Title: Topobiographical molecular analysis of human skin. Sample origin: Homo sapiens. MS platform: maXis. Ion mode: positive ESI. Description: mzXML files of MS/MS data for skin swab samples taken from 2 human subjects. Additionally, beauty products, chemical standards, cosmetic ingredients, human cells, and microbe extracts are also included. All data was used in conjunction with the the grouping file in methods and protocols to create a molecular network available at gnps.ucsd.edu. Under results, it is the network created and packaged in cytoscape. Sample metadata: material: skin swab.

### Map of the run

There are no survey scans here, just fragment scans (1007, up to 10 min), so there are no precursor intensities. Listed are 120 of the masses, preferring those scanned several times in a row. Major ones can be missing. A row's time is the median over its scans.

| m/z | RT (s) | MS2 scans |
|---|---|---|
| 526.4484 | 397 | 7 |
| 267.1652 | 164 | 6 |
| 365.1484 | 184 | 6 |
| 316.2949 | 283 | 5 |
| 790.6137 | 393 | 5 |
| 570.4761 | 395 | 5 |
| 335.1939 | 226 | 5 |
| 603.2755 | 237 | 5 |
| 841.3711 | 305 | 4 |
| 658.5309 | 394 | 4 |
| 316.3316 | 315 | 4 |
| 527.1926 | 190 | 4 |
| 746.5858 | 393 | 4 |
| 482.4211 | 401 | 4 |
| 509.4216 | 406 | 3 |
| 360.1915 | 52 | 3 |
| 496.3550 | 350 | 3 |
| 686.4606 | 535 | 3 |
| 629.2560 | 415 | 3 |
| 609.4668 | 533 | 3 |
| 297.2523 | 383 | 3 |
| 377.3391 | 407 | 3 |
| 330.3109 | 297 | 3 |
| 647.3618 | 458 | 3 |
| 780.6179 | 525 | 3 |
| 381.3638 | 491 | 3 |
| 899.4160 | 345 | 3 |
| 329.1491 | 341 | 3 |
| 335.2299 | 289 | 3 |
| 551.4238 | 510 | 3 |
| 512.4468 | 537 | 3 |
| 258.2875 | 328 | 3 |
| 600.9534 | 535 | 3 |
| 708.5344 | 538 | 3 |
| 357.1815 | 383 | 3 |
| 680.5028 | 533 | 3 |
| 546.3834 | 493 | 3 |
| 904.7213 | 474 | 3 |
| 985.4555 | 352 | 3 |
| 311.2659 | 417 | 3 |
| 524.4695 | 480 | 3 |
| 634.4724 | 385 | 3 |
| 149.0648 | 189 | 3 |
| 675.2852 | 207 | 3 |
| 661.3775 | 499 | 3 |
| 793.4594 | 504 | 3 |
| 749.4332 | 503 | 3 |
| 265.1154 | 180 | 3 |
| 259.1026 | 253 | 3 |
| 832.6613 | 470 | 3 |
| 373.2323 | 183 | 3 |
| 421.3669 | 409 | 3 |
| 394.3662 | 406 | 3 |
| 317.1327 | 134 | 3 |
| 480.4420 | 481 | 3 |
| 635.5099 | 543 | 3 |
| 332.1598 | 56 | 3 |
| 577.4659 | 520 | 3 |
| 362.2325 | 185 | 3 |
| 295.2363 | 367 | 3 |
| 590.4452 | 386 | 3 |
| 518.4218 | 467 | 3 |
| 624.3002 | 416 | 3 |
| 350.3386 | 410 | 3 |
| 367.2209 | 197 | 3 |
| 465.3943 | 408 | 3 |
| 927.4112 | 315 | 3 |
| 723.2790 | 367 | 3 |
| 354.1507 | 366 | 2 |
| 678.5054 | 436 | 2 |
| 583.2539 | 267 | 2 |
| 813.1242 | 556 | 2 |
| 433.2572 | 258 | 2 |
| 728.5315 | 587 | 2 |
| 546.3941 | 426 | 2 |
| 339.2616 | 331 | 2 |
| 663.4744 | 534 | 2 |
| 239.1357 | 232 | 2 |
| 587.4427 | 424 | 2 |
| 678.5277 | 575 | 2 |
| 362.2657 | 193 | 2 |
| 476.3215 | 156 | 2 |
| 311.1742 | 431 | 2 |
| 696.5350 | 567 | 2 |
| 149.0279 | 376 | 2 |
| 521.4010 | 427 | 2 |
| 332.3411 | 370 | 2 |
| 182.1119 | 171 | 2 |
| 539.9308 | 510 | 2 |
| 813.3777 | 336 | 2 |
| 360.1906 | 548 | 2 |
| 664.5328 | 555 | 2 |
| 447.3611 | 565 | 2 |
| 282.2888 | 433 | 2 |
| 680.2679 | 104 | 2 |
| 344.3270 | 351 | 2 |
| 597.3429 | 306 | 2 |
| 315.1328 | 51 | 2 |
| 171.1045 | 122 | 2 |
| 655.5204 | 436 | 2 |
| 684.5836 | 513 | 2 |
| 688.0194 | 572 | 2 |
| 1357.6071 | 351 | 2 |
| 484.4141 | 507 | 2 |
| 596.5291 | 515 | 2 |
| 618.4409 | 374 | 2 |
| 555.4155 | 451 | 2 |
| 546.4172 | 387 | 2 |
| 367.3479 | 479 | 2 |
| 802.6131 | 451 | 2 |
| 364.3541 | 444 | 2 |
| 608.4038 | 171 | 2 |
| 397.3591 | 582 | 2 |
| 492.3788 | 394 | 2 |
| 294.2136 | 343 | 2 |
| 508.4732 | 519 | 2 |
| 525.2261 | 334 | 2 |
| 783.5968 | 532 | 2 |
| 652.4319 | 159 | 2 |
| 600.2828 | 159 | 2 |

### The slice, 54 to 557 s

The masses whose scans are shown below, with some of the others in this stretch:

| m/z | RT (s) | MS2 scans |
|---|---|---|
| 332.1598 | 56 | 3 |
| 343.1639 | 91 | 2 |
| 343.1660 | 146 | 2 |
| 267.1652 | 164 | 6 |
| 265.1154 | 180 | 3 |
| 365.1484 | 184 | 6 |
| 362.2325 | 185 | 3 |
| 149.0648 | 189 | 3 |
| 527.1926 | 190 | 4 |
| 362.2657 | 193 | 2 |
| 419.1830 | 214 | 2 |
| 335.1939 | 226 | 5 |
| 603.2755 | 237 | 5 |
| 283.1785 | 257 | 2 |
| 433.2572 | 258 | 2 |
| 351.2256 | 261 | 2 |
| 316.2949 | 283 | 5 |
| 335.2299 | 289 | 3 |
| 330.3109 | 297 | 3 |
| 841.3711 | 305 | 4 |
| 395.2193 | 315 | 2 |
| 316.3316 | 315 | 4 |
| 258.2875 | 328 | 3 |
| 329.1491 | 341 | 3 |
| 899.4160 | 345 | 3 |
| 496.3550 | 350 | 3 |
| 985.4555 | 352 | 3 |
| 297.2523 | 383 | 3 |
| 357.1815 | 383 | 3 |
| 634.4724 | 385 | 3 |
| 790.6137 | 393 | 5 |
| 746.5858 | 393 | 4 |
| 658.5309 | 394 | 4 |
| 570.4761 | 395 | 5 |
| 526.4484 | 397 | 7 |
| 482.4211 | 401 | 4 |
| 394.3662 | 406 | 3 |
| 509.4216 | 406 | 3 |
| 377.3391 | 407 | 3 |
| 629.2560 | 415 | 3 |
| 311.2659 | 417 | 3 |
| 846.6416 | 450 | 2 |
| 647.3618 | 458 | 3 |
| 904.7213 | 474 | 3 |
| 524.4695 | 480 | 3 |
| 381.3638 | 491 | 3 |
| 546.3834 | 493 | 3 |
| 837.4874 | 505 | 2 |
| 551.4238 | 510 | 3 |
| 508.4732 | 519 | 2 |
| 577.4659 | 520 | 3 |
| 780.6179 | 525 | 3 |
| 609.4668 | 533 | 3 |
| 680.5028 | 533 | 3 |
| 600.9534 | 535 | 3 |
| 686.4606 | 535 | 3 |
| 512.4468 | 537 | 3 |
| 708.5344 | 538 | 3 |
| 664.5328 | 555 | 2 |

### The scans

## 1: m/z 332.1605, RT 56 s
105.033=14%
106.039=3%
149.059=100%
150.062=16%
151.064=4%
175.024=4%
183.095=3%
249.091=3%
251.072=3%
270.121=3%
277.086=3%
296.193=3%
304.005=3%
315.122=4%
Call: Best ion formula, uncertain: C16H27ClNO4+. The call may need more than this one scan. (p = 0.60).
Annotated peaks:
149.059 = C9H9O2+
105.033 = C7H5O+
Ranked candidates for C16H23ClO4 [M+NH4]+:
O=C(OCCOCCOCCCCCCl)c1ccccc1 (in silico) (0.12)
other (0.88)

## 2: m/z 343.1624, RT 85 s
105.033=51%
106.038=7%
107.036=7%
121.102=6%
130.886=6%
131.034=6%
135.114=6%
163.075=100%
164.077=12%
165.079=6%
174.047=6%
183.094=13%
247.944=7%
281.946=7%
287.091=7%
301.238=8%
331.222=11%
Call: Best ion formula, uncertain: C19H23N2O4+. A better scan would help confirm this. (p = 0.54).
Annotated peaks:
163.075 = C10H11O2+
135.114 = C10H15+
131.034 = C5H7O4+
121.102 = C9H13+
105.033 = C7H5O+

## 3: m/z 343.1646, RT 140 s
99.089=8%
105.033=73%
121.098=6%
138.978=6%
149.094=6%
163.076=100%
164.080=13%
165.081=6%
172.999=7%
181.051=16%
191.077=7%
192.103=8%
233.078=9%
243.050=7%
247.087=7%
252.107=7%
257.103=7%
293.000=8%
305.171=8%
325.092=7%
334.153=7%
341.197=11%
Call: Best ion formula, uncertain: C19H23N2O4+. (p = 0.81).
Annotated peaks:
247.087 = C16H11N2O+
233.078 = C13H13O4+
192.103 = C11H14NO2+
163.076 = C10H11O2+
149.094 = C10H13O+
121.098 = C4H13N2O2+
105.033 = C7H5O+
99.089 = C5H11N2+

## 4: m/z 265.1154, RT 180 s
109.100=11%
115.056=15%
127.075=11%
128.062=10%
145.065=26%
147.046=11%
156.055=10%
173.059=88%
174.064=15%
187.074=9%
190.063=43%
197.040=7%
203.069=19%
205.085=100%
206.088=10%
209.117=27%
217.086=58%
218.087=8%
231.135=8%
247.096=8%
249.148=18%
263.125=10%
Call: Reads as metal adduct ion. (p = 0.55)

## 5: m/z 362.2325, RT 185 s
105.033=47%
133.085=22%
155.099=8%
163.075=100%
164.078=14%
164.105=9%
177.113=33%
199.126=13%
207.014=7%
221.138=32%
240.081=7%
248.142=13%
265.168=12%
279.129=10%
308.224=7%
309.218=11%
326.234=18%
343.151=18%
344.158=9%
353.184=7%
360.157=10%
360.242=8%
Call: Best ion formula, uncertain: C21H32NO4+. (p = 0.60).
Annotated peaks:
308.224 = C18H30NO3+ (loss of C3H2O)
248.142 = C18H18N+
164.105 = C10H14NO+
163.075 = C10H11O2+
105.033 = C7H5O+

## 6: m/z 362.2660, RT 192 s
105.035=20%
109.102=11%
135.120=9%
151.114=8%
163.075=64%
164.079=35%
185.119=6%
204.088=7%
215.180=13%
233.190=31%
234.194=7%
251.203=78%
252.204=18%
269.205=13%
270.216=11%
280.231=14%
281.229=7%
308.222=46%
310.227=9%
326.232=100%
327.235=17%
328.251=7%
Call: Best ion formula, uncertain: C22H36NO3+. A better scan would help confirm this.

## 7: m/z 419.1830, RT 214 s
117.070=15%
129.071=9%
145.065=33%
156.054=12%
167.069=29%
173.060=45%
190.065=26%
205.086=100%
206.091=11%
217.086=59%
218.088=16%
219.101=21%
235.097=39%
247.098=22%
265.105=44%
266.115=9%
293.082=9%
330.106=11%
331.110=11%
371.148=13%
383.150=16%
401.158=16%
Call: Reads as metal adduct ion. (p = 0.55)

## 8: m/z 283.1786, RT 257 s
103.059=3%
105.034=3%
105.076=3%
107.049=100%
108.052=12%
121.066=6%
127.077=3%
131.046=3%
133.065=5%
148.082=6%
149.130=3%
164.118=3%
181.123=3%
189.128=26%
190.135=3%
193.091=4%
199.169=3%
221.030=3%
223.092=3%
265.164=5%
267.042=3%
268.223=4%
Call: Best ion formula, uncertain: C18H23N2O+. A better scan would help confirm this. (p = 0.82).
Annotated peaks:
189.128 = C13H17O+ (loss of C5H6N2)
133.065 = C9H9O+
121.066 = C8H9O+
107.049 = C7H7O+

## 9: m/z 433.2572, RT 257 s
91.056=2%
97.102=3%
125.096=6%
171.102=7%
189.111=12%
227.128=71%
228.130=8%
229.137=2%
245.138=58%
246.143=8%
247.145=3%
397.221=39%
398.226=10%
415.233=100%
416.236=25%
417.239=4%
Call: Best ion formula, uncertain: C25H37O6+. The call may need more than this one scan.

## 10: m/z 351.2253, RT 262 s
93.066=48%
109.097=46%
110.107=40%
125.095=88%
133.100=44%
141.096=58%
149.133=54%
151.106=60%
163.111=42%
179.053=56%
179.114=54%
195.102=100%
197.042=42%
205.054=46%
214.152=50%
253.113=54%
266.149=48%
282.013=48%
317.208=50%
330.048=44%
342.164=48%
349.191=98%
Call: Best ion formula, uncertain: C22H32NaO2+. This ion alone may not settle the call.

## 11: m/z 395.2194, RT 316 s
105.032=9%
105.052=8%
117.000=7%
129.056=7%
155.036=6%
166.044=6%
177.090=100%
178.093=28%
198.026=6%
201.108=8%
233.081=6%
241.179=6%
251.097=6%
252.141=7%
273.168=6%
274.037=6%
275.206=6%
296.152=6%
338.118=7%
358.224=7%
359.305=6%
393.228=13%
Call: Best ion formula, uncertain: C25H31O4+. A better scan would help confirm this. (p = 0.72).
Annotated peaks:
241.179 = C14H25O3+
233.081 = C13H13O4+
177.090 = C11H13O2+
129.056 = C6H9O3+
105.052 = C4H9O3+
105.032 = C7H5O+

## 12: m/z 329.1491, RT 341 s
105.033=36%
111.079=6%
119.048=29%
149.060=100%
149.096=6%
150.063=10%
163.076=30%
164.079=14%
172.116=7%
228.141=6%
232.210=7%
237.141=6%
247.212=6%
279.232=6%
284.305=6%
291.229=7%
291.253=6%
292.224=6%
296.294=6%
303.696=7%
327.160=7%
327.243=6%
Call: Best ion formula, uncertain: C18H21N2O4+. (p = 0.81).
Annotated peaks:
163.076 = C10H11O2+
149.096 = C10H13O+
149.060 = C9H9O2+
119.048 = C8H7O+
111.079 = C7H11O+
105.033 = C7H5O+

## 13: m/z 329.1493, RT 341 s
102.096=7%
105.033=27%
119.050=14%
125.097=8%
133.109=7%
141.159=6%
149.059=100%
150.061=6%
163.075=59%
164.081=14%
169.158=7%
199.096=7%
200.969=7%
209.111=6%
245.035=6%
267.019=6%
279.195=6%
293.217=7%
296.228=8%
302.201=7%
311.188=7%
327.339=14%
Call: Best ion formula, uncertain: C18H21N2O4+. (p = 0.81).
Annotated peaks:
199.096 = C10H15O4+
163.075 = C10H11O2+
149.059 = C9H9O2+
125.097 = C8H13O+
119.050 = C8H7O+
105.033 = C7H5O+

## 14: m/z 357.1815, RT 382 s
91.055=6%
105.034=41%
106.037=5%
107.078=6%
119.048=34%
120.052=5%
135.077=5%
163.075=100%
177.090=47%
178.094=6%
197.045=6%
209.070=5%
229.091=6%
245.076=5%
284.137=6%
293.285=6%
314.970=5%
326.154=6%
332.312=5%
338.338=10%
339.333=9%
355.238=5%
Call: Best ion formula, uncertain: C20H25N2O4+. (p = 0.81).
Annotated peaks:
209.070 = C13H9N2O+
177.090 = C11H13O2+
163.075 = C10H11O2+
135.077 = C4H11N2O3+
119.048 = C8H7O+
105.034 = C7H5O+
91.055 = C7H7+

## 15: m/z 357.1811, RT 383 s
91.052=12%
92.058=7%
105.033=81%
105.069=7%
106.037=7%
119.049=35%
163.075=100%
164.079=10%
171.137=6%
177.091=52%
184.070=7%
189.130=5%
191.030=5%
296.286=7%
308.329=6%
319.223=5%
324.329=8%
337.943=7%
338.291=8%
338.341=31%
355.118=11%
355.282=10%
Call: Best ion formula, uncertain: C20H25N2O4+. (p = 0.81).
Annotated peaks:
177.091 = C11H13O2+
171.137 = C10H19O2+
163.075 = C10H11O2+
119.049 = C8H7O+
105.069 = C8H9+
105.033 = C7H5O+
91.052 = C7H7+

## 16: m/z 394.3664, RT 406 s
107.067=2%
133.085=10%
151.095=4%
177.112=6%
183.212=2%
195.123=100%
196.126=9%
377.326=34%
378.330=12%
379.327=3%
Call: Best ion formula, uncertain: C23H49NNaO2+. This ion alone may not settle the call.

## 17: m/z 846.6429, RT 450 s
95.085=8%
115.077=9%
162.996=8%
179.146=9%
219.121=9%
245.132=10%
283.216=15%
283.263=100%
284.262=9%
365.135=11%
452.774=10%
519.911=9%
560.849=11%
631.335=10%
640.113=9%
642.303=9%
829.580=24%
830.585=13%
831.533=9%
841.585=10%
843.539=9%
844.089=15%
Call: Best ion formula, uncertain: C43H92NO14+. A better scan would help confirm this. (p = 0.64).
Annotated peaks:
283.263 = C18H35O2+
245.132 = C19H17+
219.121 = C10H19O5+
95.085 = C7H11+
Ranked candidates for C43H88O14 [M+NH4]+:
CCCCOC(C)COC(C)COC(C)COC(C)COC(C)COC(C)COC(C)COC(C)COC(C)COC(C)COC(C)COC(C)COC(C)CO (0.14)
CCCCOCC(C)OCC(C)OCC(C)OCC(C)OCC(C)OCC(C)OCC(C)OCC(C)OCC(C)OCC(C)OCC(C)OCC(C)OCC(C)O (in silico) (0.05)
other (0.81)

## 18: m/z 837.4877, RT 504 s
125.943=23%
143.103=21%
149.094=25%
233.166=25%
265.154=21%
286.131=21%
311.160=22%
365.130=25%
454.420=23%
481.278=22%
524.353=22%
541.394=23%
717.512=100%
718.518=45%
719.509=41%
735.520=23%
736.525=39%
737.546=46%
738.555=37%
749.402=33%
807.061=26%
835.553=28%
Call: Best ion formula, uncertain: C45H71O14+. The selected precursor is its M+2 isotope peak.

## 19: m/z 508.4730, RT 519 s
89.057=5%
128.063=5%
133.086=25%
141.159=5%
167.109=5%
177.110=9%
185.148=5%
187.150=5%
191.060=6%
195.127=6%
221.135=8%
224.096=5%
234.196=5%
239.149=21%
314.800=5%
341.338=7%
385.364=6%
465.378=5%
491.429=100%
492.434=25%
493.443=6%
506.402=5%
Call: Best ion formula, uncertain: C32H62NO3+. A better scan would help confirm this.

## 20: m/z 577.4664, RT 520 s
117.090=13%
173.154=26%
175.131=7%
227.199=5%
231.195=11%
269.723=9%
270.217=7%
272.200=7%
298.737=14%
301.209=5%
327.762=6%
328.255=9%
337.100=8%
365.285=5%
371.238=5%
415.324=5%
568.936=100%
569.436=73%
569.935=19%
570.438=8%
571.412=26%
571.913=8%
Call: Best ion formula, uncertain: C32H65O8+.

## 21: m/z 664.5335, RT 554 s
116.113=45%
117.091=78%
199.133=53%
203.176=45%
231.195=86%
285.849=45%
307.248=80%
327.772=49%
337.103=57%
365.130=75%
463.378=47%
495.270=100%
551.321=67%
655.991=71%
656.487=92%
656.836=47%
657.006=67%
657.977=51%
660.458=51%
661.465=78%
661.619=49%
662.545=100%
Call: Best ion formula, uncertain: C36H74NO9+. A better scan would help confirm this.

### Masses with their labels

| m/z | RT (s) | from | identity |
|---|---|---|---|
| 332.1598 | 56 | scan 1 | tentatively C16H27ClNO4+ |
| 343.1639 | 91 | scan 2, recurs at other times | tentatively C19H23N2O4+ (perhaps background, or a peak's tail) |
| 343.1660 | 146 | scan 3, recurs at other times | tentatively C19H23N2O4+ (perhaps background, or a peak's tail) |
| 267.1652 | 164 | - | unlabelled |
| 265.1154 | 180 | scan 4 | probably a metal adduct ion |
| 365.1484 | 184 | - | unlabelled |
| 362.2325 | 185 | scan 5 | tentatively C21H32NO4+ |
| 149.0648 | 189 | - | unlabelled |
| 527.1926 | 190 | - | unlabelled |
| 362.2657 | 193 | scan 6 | tentatively C22H36NO3+ |
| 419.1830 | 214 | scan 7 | probably a metal adduct ion |
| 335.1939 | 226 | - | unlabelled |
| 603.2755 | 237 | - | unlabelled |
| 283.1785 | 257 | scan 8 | tentatively C18H23N2O+ |
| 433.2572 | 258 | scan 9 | tentatively C25H37O6+ |
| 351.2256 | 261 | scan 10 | tentatively C22H32NaO2+ |
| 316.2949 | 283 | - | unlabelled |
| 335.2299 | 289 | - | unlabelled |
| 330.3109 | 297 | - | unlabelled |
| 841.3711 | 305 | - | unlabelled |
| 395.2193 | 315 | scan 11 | tentatively C25H31O4+ |
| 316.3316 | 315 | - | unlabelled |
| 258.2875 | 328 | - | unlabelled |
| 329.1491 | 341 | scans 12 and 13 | tentatively C18H21N2O4+ |
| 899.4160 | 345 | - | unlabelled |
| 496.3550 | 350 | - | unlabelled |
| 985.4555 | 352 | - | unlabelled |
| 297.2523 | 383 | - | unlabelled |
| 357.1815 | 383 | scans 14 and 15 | tentatively C20H25N2O4+ |
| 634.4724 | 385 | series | likely a PEG-type polymer or detergent, one of a series with steps of C2H4O |
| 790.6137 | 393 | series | likely a PEG-type polymer or detergent, one of a series with steps of C2H4O |
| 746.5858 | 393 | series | likely a PEG-type polymer or detergent, one of a series with steps of C2H4O |
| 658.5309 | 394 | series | likely a PEG-type polymer or detergent, one of a series with steps of C2H4O |
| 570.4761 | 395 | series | likely a PEG-type polymer or detergent, one of a series with steps of C2H4O |
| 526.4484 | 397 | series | likely a PEG-type polymer or detergent, one of a series with steps of C2H4O |
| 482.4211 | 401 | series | likely a PEG-type polymer or detergent, one of a series with steps of C2H4O |
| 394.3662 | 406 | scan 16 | tentatively C23H49NNaO2+, in a PEG-type series, so probably a contaminant |
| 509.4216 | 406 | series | likely a PEG-type polymer or detergent, one of a series with steps of C2H4O |
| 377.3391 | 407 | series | likely a PEG-type polymer or detergent, one of a series with steps of C2H4O |
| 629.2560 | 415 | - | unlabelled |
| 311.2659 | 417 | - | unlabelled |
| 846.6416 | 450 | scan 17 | tentatively C43H92NO14+ |
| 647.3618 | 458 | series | likely a PEG-type polymer or detergent, one of a series with steps of C2H4O |
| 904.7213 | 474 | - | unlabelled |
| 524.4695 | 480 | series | likely a PEG-type polymer or detergent, one of a series with steps of C2H4O |
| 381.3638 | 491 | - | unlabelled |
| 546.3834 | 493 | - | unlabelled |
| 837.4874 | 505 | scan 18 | perhaps an isotope peak of C45H71O14+, in a PEG-type series, so probably a contaminant |
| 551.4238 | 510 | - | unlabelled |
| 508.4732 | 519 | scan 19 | tentatively C32H62NO3+ |
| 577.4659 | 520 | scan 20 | tentatively C32H65O8+ |
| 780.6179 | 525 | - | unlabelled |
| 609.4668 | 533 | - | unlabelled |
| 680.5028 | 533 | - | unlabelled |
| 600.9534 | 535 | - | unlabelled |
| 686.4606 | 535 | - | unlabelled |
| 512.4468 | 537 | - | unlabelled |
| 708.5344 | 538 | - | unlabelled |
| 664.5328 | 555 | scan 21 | tentatively C36H74NO9+ |